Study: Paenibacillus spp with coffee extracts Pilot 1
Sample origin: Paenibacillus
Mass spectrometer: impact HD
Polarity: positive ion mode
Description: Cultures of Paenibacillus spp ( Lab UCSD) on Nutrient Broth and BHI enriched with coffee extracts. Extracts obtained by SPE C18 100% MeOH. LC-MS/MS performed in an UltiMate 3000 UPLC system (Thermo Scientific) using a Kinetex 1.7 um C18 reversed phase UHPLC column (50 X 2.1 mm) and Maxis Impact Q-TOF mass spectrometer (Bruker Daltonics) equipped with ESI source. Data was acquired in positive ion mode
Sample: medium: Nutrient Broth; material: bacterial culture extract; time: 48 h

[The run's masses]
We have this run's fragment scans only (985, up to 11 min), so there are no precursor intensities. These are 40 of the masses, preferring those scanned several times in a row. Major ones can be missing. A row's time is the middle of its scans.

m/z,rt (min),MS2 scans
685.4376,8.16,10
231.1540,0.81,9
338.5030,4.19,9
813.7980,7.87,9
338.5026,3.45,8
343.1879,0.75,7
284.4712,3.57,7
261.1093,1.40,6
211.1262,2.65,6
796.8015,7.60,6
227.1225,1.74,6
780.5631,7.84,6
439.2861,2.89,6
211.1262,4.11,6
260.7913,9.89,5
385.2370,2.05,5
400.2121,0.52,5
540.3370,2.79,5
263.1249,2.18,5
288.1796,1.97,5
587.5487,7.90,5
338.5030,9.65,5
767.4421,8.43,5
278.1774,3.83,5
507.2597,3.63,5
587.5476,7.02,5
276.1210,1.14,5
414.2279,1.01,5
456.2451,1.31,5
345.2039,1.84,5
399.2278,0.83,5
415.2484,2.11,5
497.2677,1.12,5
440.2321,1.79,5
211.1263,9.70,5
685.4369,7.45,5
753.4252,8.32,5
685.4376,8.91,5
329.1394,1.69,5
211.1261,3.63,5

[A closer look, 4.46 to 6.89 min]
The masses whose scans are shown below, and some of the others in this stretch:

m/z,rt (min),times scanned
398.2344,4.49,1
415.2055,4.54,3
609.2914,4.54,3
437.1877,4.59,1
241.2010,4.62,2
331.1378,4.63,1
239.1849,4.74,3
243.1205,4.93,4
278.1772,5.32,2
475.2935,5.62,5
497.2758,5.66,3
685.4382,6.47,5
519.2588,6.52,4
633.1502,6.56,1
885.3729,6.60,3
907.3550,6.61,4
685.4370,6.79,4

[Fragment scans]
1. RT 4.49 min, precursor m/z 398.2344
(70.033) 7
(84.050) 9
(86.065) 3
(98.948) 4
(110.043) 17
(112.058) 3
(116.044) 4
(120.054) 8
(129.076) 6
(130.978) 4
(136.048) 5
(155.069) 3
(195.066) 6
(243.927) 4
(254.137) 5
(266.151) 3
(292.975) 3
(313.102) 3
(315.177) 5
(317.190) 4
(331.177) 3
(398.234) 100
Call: Tentative composition C24H32NO4+. A better scan would help confirm this.

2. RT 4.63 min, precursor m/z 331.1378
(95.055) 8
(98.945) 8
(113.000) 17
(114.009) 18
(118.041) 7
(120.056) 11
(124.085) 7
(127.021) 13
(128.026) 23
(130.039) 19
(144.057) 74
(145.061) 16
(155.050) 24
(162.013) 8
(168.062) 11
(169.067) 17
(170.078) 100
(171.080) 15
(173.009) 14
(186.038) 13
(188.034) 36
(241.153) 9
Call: Low-mass fragments fit 173.009 C6H5O6+, 130.039 C7H4N3+.

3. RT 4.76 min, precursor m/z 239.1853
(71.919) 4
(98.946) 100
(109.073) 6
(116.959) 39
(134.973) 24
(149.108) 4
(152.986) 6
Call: Likely inorganic or metal-containing ion. Confidence 0.80.

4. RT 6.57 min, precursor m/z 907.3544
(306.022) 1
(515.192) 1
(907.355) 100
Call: Tentative composition C42H60NaO20+. A better scan would help confirm this. Confidence 0.70.
Peaks: 907.355 C42H60NaO20+ precursor; 306.022 C10H10O11+•

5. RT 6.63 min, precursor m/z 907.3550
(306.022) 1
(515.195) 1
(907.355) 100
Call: Tentative composition C42H60NaO20+. A better scan would help confirm this. Confidence 0.68.
Peaks: 907.355 C42H60NaO20+ precursor; 306.022 C10H10O11+•

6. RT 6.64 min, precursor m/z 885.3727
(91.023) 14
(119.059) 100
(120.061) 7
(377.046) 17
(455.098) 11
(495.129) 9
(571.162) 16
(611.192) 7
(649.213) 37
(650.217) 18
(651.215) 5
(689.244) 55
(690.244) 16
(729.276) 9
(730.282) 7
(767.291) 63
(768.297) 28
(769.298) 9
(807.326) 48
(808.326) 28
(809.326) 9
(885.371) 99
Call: Tentative composition C42H61O20+. This ion alone may not settle the call.

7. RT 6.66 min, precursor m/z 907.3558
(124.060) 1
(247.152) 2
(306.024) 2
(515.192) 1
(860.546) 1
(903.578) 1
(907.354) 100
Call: Tentative composition C42H60NaO20+. A better scan would help confirm this.

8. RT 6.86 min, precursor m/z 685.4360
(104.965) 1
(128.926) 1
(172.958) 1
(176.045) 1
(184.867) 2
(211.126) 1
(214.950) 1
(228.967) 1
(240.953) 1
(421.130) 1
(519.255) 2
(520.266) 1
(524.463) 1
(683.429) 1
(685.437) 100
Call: Tentative composition C42H63NaO4P+. This ion alone may not settle the call.

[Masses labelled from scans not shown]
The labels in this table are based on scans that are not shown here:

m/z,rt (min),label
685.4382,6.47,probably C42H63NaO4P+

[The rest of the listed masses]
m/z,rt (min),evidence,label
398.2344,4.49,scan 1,tentatively C24H32NO4+
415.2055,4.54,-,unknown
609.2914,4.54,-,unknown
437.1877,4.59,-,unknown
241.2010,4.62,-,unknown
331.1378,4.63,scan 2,unknown
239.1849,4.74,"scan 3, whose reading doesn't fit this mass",unknown
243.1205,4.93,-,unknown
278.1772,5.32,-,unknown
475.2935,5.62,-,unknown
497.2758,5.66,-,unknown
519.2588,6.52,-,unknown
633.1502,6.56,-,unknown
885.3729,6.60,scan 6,tentatively C42H61O20+
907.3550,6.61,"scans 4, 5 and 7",tentatively C42H60NaO20+
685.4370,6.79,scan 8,tentatively C42H63NaO4P+